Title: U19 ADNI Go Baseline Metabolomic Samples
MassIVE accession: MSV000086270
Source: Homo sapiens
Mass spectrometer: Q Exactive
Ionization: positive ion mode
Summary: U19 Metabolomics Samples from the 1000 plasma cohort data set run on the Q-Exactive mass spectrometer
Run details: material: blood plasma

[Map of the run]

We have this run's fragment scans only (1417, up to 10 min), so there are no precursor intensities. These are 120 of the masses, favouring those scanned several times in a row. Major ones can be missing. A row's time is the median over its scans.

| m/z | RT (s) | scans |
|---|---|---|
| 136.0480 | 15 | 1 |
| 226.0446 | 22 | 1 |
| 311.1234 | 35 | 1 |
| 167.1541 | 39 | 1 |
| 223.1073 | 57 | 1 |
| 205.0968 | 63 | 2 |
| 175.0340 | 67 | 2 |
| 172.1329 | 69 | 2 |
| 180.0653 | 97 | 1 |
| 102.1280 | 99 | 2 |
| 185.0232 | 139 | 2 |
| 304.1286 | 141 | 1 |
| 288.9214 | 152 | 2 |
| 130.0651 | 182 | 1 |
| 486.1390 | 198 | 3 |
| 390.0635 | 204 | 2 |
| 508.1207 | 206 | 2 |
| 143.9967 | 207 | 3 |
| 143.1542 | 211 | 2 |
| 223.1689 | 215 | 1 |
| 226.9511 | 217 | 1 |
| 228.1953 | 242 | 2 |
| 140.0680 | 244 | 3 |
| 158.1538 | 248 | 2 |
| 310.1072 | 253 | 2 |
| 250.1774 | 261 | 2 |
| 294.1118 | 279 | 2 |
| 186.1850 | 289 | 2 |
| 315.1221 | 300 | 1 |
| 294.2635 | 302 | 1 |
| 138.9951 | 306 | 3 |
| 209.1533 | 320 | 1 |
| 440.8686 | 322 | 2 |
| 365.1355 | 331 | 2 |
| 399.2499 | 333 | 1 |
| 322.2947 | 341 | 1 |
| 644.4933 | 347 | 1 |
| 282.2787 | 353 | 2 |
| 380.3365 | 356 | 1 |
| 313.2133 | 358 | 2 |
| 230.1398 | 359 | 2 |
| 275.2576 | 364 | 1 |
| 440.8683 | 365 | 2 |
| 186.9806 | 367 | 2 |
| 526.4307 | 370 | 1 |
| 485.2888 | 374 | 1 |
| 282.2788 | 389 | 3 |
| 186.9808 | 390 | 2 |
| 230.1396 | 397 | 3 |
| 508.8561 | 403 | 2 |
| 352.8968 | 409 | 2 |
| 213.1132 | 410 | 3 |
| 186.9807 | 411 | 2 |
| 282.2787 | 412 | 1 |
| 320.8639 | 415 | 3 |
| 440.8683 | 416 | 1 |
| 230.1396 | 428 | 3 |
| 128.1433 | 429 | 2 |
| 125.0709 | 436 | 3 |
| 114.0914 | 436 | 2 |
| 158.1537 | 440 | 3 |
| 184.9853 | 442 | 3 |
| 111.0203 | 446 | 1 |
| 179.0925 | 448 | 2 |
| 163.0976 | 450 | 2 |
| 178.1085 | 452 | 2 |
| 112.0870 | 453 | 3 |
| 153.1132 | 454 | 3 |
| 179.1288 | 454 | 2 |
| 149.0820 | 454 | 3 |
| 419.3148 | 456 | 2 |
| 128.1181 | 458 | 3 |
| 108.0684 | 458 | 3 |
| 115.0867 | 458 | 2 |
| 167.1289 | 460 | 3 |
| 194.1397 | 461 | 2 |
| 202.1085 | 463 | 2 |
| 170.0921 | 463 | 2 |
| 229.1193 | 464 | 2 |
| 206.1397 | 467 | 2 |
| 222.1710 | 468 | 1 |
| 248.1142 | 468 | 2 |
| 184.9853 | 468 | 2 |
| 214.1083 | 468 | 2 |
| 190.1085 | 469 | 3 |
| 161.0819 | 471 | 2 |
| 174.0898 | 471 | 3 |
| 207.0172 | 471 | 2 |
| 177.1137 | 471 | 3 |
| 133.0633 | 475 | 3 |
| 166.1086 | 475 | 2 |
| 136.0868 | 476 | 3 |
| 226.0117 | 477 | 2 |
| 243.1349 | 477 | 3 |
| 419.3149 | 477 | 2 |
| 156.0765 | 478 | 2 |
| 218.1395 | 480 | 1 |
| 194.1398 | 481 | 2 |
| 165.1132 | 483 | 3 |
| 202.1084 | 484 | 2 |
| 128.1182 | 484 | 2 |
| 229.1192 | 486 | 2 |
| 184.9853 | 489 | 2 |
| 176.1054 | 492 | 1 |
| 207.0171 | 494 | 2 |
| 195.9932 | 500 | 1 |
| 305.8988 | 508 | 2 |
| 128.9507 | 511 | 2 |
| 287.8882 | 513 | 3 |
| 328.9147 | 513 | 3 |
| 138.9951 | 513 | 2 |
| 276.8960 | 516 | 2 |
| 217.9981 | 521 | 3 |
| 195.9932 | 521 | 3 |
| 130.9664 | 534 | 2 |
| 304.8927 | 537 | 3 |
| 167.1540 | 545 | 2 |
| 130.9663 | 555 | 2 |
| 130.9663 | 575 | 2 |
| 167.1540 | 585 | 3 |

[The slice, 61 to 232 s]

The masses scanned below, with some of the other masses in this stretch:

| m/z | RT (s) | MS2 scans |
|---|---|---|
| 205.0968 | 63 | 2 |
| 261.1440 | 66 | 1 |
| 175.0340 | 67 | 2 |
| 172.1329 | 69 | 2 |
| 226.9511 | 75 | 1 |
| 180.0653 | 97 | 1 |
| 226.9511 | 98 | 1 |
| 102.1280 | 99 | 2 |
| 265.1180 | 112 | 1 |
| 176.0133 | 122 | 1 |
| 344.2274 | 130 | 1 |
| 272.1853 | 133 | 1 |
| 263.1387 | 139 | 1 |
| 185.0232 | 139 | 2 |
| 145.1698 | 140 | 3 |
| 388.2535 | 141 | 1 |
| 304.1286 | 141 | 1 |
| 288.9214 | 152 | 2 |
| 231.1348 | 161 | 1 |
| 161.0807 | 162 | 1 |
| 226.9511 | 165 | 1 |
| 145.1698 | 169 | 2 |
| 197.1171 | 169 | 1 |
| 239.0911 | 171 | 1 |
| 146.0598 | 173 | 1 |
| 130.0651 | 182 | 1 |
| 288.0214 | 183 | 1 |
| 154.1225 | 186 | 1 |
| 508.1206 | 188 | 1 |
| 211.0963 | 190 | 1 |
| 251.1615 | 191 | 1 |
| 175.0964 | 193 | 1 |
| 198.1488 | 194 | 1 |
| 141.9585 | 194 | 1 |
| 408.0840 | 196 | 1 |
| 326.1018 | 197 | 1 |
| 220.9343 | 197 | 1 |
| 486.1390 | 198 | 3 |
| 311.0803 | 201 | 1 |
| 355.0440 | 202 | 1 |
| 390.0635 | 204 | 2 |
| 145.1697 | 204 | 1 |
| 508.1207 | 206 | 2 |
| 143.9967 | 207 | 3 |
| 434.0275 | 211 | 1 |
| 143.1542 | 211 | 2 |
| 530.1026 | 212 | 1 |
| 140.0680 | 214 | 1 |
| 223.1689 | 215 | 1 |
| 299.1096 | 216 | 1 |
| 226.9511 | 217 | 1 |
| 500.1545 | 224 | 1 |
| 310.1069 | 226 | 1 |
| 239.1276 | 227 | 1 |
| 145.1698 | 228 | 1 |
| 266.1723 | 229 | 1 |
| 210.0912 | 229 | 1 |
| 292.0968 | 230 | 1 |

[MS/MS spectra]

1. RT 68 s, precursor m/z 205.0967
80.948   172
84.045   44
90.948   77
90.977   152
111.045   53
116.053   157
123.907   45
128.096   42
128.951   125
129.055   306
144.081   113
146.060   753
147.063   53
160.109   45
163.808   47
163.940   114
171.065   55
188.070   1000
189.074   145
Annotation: Best structure, with high confidence: Tryptophan, NC(Cc1c[nH]c2ccccc12)C(=O)O (C11H12N2O2, [M+H]+). (p = 0.91). Likely class: Indoles and derivatives.
Possible structures for C11H12N2O2 [M+H]+ (probability): Tryptophan, NC(Cc1c[nH]c2ccccc12)C(=O)O 0.91; none of these 0.09
Peak formulas, by exact mass: 84.045 = C4H6NO+; 111.045 = C6H7O2+ loss of C5H6N2; 144.081 = C10H10N+ loss of CH3NO2; 146.060 = C9H8NO+ loss of C2H5NO; 188.070 = C11H10NO2+ loss of NH3

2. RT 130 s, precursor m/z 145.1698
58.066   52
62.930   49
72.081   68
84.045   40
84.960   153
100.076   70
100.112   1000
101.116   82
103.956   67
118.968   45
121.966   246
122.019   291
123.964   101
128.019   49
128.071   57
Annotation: Ion C8H21N2+, likely [M+H]+ of C8H20N2; structure open. (p = 0.91). Likely class: Organonitrogen compounds.
Possible structures for C8H20N2 [M+H]+ (probability): N,N'-diethylbutane-1,4-diamine, CCNCCCCNCC 0.27; none of these 0.73
Peak formulas, by exact mass: 58.066 = C3H8N+ loss of C5H13N; 72.081 = C4H10N+ loss of C4H11N; 100.112 = C6H14N+ loss of C2H7N

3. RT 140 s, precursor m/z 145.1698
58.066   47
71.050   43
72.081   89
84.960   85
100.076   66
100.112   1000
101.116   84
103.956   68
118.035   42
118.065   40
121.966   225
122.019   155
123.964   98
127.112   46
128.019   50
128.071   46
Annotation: Ion C8H21N2+, likely [M+H]+ of C8H20N2; structure open. (p = 0.91). Likely class: Organonitrogen compounds.
Possible structures for C8H20N2 [M+H]+ (probability): N,N'-diethylbutane-1,4-diamine, CCNCCCCNCC 0.27; none of these 0.73
Peak formulas, by exact mass: 58.066 = C3H8N+ loss of C5H13N; 72.081 = C4H10N+ loss of C4H11N; 100.112 = C6H14N+ loss of C2H7N

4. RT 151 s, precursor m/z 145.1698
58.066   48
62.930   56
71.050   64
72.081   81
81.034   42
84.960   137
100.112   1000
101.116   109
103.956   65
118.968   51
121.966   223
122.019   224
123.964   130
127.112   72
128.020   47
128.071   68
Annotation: Ion C8H21N2+, likely [M+H]+ of C8H20N2; structure open. (p = 0.90). Likely class: Organonitrogen compounds.
Possible structures for C8H20N2 [M+H]+ (probability): N,N'-diethylbutane-1,4-diamine, CCNCCCCNCC 0.27; none of these 0.73
Peak formulas, by exact mass: 58.066 = C3H8N+ loss of C5H13N; 72.081 = C4H10N+ loss of C4H11N; 100.112 = C6H14N+ loss of C2H7N

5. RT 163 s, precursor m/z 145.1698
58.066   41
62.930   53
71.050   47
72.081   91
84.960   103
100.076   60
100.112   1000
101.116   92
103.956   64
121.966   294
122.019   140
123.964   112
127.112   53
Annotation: Ion C8H21N2+, likely [M+H]+ of C8H20N2; structure open. (p = 0.93). Likely class: Organonitrogen compounds.
Possible structures for C8H20N2 [M+H]+ (probability): N,N'-diethylbutane-1,4-diamine, CCNCCCCNCC 0.28; none of these 0.72
Peak formulas, by exact mass: 58.066 = C3H8N+ loss of C5H13N; 72.081 = C4H10N+ loss of C4H11N; 100.112 = C6H14N+ loss of C2H7N

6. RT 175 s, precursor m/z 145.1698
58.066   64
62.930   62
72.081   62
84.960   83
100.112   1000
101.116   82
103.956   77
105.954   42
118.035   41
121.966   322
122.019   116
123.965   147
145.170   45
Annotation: Ion C8H21N2+, likely [M+H]+ of C8H20N2; structure open. (p = 0.92). Likely class: Organonitrogen compounds.
Possible structures for C8H20N2 [M+H]+ (probability): N,N'-diethylbutane-1,4-diamine, CCNCCCCNCC 0.28; none of these 0.72
Peak formulas, by exact mass: 58.066 = C3H8N+ loss of C5H13N; 72.081 = C4H10N+ loss of C4H11N; 100.112 = C6H14N+ loss of C2H7N; 145.170 = C8H21N2+ precursor

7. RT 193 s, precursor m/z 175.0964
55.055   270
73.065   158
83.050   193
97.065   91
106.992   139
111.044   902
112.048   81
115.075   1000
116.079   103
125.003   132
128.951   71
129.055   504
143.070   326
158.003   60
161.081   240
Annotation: [M+H]+ of C8H14O4, probably Dimethyl adipate, COC(=O)CCCCC(=O)OC. (p = 0.77). Likely class: Fatty Acyls.
Possible structures for C8H14O4 [M+H]+ (probability): Dimethyl adipate, COC(=O)CCCCC(=O)OC 0.77; none of these 0.23
Peak formulas, by exact mass: 55.055 = C4H7+; 73.065 = C4H9O+; 83.050 = C5H7O+ loss of C3H8O3; 97.065 = C6H9O+ loss of C2H6O3; 111.044 = C6H7O2+; 115.075 = C6H11O2+ from *CCCCC(=O)OC; 129.055 = C6H9O3+ loss of C2H6O; 143.070 = C7H11O3+ loss of CH4O; 161.081 = C7H13O4+ loss of CH2

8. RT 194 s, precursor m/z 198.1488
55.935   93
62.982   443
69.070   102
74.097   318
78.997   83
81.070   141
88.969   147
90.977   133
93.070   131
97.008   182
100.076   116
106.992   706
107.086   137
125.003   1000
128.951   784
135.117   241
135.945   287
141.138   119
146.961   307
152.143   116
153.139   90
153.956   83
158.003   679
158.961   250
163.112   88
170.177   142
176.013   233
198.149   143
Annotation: Ion formula probably C11H20NO2+. A better scan would help confirm this. Some main peaks are unassigned, so the spectrum may be mixed.

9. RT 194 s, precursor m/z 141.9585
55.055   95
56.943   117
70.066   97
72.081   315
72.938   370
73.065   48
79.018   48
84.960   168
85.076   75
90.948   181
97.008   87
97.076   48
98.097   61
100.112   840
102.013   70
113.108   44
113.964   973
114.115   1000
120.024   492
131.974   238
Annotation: Reads as iron adduct ion (FeC3H4NO2+). (p = 0.97)

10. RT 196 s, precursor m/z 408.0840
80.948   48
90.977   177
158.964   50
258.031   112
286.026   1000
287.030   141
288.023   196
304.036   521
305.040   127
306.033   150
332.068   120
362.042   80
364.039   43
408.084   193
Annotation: Ion C19H19ClNO7+, likely [M+H]+ of C19H18ClNO7; structure open.

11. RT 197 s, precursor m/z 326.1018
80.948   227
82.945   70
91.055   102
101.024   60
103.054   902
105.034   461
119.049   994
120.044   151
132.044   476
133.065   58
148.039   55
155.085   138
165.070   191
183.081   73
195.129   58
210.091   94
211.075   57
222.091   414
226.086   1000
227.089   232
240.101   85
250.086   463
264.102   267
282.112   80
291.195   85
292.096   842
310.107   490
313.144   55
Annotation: Ion formula probably C18H16NO5+. (p = 0.69).
Possible structures for C18H15NO5 [M+H]+ (probability): O=C(O)Cc1ccc(NC(=O)C2Cc3ccccc3C(=O)O2)cc1 0.07; CC1(C(=O)Nc2ccccc2C(=O)O)Cc2ccccc2C(=O)O1 0.03; none of these 0.90
Peak formulas, by exact mass: 91.055 = C7H7+; 101.024 = C4H5O3+; 103.054 = C8H7+; 105.034 = C7H5O+; 119.049 = C8H7O+; 120.044 = C7H6NO+; 132.044 = C8H6NO+; 133.065 = C9H9O+; 148.039 = C8H6NO2+; 155.085 = C12H11+; 165.070 = C13H9+; 183.081 = C13H11O+; 210.091 = C14H12NO+; 211.075 = C14H11O2+; 222.091 = C15H12NO+; 226.086 = C14H12NO2+; 250.086 = C16H12NO2+ loss of C2H4O3; 264.102 = C17H14NO2+ loss of CH2O3; 282.112 = C17H16NO3+ loss of CO2

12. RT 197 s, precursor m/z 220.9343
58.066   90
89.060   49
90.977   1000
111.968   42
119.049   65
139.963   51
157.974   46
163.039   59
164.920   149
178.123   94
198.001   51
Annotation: Reads as inorganic or metal-containing ion. (p = 0.80)

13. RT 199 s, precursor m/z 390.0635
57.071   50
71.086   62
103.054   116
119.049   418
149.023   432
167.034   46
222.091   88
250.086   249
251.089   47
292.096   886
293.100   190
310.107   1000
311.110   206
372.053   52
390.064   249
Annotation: Level 4: C18H15NO7S | [M+H]+.
Peak formulas, by exact mass: 57.071 = C4H9+; 103.054 = C8H7+; 119.049 = C8H7O+; 149.023 = C8H5O3+; 167.034 = C8H7O4+; 222.091 = C15H12NO+; 250.086 = C16H12NO2+; 292.096 = C18H14NO3+ loss of H2O4S; 310.107 = C18H16NO4+ loss of SO3; 372.053 = C18H14NO6S+ loss of H2O; 390.064 = C18H16NO7S+ precursor

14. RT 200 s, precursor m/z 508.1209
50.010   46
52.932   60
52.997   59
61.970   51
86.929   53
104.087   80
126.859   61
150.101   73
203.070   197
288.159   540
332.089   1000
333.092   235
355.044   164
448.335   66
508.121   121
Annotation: Tentatively O=C(CCc1nc(-c2ccc(O)cc2)c(-c2ccccc2)o1)OC1OC(C(=O)O)C(O)C(O)C1O or a related isomer (C24H23NO10, [M+Na]+). Another ion of the same compound would help confirm this. (p = 0.51).
Peak formulas, by exact mass: 203.070 = C12H11O3+; 332.089 = C18H15NNaO4+; 355.044 = C18H11O8+; 508.121 = C24H23NNaO10+ precursor

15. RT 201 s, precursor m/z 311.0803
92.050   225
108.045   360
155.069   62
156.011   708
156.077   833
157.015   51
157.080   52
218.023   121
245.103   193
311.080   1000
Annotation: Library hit: Sulfadimethoxine; C12H14N4O4S; [M+H]+; COc1cc(NS(=O)(=O)c2ccc(N)cc2)nc(OC)n1. The spectrum does not separate it from Sulfadoxine (COc1ncnc(NS(=O)(=O)c2ccc(N)cc2)c1OC). (Benzene and substituted derivatives).
Peak formulas, by exact mass: 92.050 = C6H6N+; 108.045 = C6H6NO+; 156.011 = C6H6NO2S+; 156.077 = C6H10N3O2+; 218.023 = C6H8N3O4S+ loss of C6H7N; 245.103 = C12H13N4O2+ loss of H2O2S; 311.080 = C12H15N4O4S+ precursor

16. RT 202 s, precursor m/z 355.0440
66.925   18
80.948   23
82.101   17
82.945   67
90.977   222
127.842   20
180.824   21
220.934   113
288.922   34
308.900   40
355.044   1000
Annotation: Appears at about the same time as scan 15, and the two masses fit one molecule, C12H14N4O4S, as [M+H]+ there and [M+2Na-H]+ here. Without that clue: Reads as inorganic or metal-containing ion. (p = 0.80)

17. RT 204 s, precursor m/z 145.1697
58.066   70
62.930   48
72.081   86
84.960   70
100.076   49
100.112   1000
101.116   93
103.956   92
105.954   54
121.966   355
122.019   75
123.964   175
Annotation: Ion C8H21N2+, likely [M+H]+ of C8H20N2; structure open. (p = 0.92). Likely class: Organonitrogen compounds.
Possible structures for C8H20N2 [M+H]+ (probability): N,N'-diethylbutane-1,4-diamine, CCNCCCCNCC 0.28; none of these 0.72
Peak formulas, by exact mass: 58.066 = C3H8N+ loss of C5H13N; 72.081 = C4H10N+ loss of C4H11N; 100.112 = C6H14N+ loss of C2H7N

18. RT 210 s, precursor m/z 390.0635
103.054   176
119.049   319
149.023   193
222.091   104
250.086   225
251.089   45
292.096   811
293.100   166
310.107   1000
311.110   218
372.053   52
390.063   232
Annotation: Formula only (level 4): C18H15NO7S, [M+H]+.
Peak formulas, by exact mass: 103.054 = C8H7+; 119.049 = C8H7O+; 149.023 = C8H5O3+; 222.091 = C15H12NO+; 250.086 = C16H12NO2+; 292.096 = C18H14NO3+ loss of H2O4S; 310.107 = C18H16NO4+ loss of SO3; 372.053 = C18H14NO6S+ loss of H2O; 390.063 = C18H16NO7S+ precursor

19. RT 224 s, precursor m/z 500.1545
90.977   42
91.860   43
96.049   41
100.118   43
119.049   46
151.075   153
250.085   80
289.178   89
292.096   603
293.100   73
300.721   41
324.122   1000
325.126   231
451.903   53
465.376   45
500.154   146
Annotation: Ion formula probably C25H26NO10+.

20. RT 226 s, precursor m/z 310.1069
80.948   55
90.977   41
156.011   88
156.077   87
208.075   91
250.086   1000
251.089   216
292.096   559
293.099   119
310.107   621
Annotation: Ion C18H16NO4+, likely [M+H]+ of C18H15NO4; structure open. (p = 0.91).
Peak formulas, by exact mass: 208.075 = C14H10NO+; 250.086 = C16H12NO2+ loss of C2H4O2; 292.096 = C18H14NO3+ loss of H2O; 310.107 = C18H16NO4+ precursor

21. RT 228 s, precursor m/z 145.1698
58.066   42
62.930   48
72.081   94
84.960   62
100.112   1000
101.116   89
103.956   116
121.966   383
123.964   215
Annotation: Ion C8H21N2+, likely [M+H]+ of C8H20N2; structure open. (p = 0.92). Likely class: Organonitrogen compounds.
Possible structures for C8H20N2 [M+H]+ (probability): N,N'-diethylbutane-1,4-diamine, CCNCCCCNCC 0.27; none of these 0.73
Peak formulas, by exact mass: 58.066 = C3H8N+ loss of C5H13N; 72.081 = C4H10N+ loss of C4H11N; 100.112 = C6H14N+ loss of C2H7N

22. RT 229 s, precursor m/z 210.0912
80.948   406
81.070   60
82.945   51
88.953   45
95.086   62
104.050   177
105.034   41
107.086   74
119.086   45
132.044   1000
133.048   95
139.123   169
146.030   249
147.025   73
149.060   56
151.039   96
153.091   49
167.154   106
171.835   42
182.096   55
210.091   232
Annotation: Ion C14H12NO+, likely [M+H]+ of C14H11NO; structure open. (p = 0.92).
Peak formulas, by exact mass: 104.050 = C7H6N+; 105.034 = C7H5O+; 132.044 = C8H6NO+ loss of C6H6; 182.096 = C13H12N+ loss of CO; 210.091 = C14H12NO+ precursor

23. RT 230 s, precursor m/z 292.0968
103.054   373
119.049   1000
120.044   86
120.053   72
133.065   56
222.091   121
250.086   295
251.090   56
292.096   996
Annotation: Ion formula probably C18H14NO3+. (p = 0.80).
Peak formulas, by exact mass: 103.054 = C8H7+; 119.049 = C8H7O+; 120.044 = C7H6NO+; 133.065 = C9H9O+; 222.091 = C15H12NO+ loss of C3H2O2; 250.086 = C16H12NO2+ loss of C2H2O; 292.096 = C18H14NO3+ precursor

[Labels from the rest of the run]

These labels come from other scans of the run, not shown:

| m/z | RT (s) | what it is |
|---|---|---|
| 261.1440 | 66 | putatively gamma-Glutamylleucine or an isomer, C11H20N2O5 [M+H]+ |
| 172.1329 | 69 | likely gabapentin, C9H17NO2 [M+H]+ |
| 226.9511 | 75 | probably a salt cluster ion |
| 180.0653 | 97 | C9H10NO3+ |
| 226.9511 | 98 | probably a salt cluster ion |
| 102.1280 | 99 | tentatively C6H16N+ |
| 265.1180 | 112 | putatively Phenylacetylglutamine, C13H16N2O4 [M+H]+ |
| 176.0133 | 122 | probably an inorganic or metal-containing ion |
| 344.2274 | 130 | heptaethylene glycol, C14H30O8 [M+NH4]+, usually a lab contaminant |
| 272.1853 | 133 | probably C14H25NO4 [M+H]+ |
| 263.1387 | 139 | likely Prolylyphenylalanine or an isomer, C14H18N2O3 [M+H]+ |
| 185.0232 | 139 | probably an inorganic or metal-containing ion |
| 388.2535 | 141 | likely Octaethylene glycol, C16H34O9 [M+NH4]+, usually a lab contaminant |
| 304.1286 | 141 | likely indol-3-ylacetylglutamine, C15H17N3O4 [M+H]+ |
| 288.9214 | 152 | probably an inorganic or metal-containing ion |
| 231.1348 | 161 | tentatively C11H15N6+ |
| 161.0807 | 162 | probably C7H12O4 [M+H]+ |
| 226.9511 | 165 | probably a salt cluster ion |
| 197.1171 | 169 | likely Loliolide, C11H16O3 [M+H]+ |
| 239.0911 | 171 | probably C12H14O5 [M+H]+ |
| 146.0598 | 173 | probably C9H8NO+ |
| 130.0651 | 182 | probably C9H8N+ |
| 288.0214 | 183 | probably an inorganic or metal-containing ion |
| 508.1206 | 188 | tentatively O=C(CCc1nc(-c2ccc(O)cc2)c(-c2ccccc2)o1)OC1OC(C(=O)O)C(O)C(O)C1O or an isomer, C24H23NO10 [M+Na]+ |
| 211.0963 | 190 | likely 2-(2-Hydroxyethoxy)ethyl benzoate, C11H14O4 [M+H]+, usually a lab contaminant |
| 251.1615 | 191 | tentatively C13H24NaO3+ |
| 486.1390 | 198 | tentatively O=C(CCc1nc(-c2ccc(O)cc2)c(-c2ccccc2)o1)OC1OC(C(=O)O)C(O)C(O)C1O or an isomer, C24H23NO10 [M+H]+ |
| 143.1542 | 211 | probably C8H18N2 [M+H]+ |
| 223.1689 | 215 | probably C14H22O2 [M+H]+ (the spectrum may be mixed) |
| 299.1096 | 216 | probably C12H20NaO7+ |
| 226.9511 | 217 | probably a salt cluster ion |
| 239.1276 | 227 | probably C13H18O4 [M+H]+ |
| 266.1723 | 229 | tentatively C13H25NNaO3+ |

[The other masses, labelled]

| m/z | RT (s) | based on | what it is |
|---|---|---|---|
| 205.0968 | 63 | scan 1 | Tryptophan, C11H12N2O2 [M+H]+ |
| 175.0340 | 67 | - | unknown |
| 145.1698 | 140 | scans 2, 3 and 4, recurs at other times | probably C8H20N2 [M+H]+ (perhaps background, or a peak's tail) |
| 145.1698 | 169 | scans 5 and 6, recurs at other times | probably C8H20N2 [M+H]+ (perhaps background, or a peak's tail) |
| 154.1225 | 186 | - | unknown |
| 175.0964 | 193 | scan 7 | likely Dimethyl adipate, C8H14O4 [M+H]+, usually a lab contaminant |
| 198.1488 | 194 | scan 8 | tentatively C11H20NO2+ (the spectrum may be mixed) |
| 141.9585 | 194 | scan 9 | probably an iron adduct ion |
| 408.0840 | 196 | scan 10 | probably C19H18ClNO7 [M+H]+ |
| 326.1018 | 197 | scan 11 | tentatively C18H16NO5+ |
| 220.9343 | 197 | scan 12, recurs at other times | probably an inorganic or metal-containing ion (perhaps background, or a peak's tail) |
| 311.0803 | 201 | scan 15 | putatively Sulfadimethoxine or an isomer, C12H14N4O4S [M+H]+, often an added standard |
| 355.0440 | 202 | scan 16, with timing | probably [M+2Na-H]+ of the molecule that gives 311.0803 (putatively Sulfadimethoxine or an isomer), often an added standard |
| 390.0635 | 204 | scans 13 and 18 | probably C18H15NO7S [M+H]+ |
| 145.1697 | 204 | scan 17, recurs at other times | probably C8H20N2 [M+H]+ (perhaps background, or a peak's tail) |
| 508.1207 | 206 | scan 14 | tentatively O=C(CCc1nc(-c2ccc(O)cc2)c(-c2ccccc2)o1)OC1OC(C(=O)O)C(O)C(O)C1O or an isomer, C24H23NO10 [M+Na]+ |
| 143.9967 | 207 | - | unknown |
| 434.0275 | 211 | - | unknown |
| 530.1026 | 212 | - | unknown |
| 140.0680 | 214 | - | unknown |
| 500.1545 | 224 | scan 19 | tentatively C25H26NO10+ |
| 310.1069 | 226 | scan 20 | probably C18H15NO4 [M+H]+ |
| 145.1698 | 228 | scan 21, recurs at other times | probably C8H20N2 [M+H]+ (perhaps background, or a peak's tail) |
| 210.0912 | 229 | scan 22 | probably C14H11NO [M+H]+ |
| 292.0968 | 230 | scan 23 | tentatively C18H14NO3+ |

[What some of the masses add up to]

- At 201 s, 2 masses probably come from one molecule, putatively Sulfadimethoxine or an isomer (C12H14N4O4S), often an added standard: 311.0803 [M+H]+ and 355.0440 [M+2Na-H]+.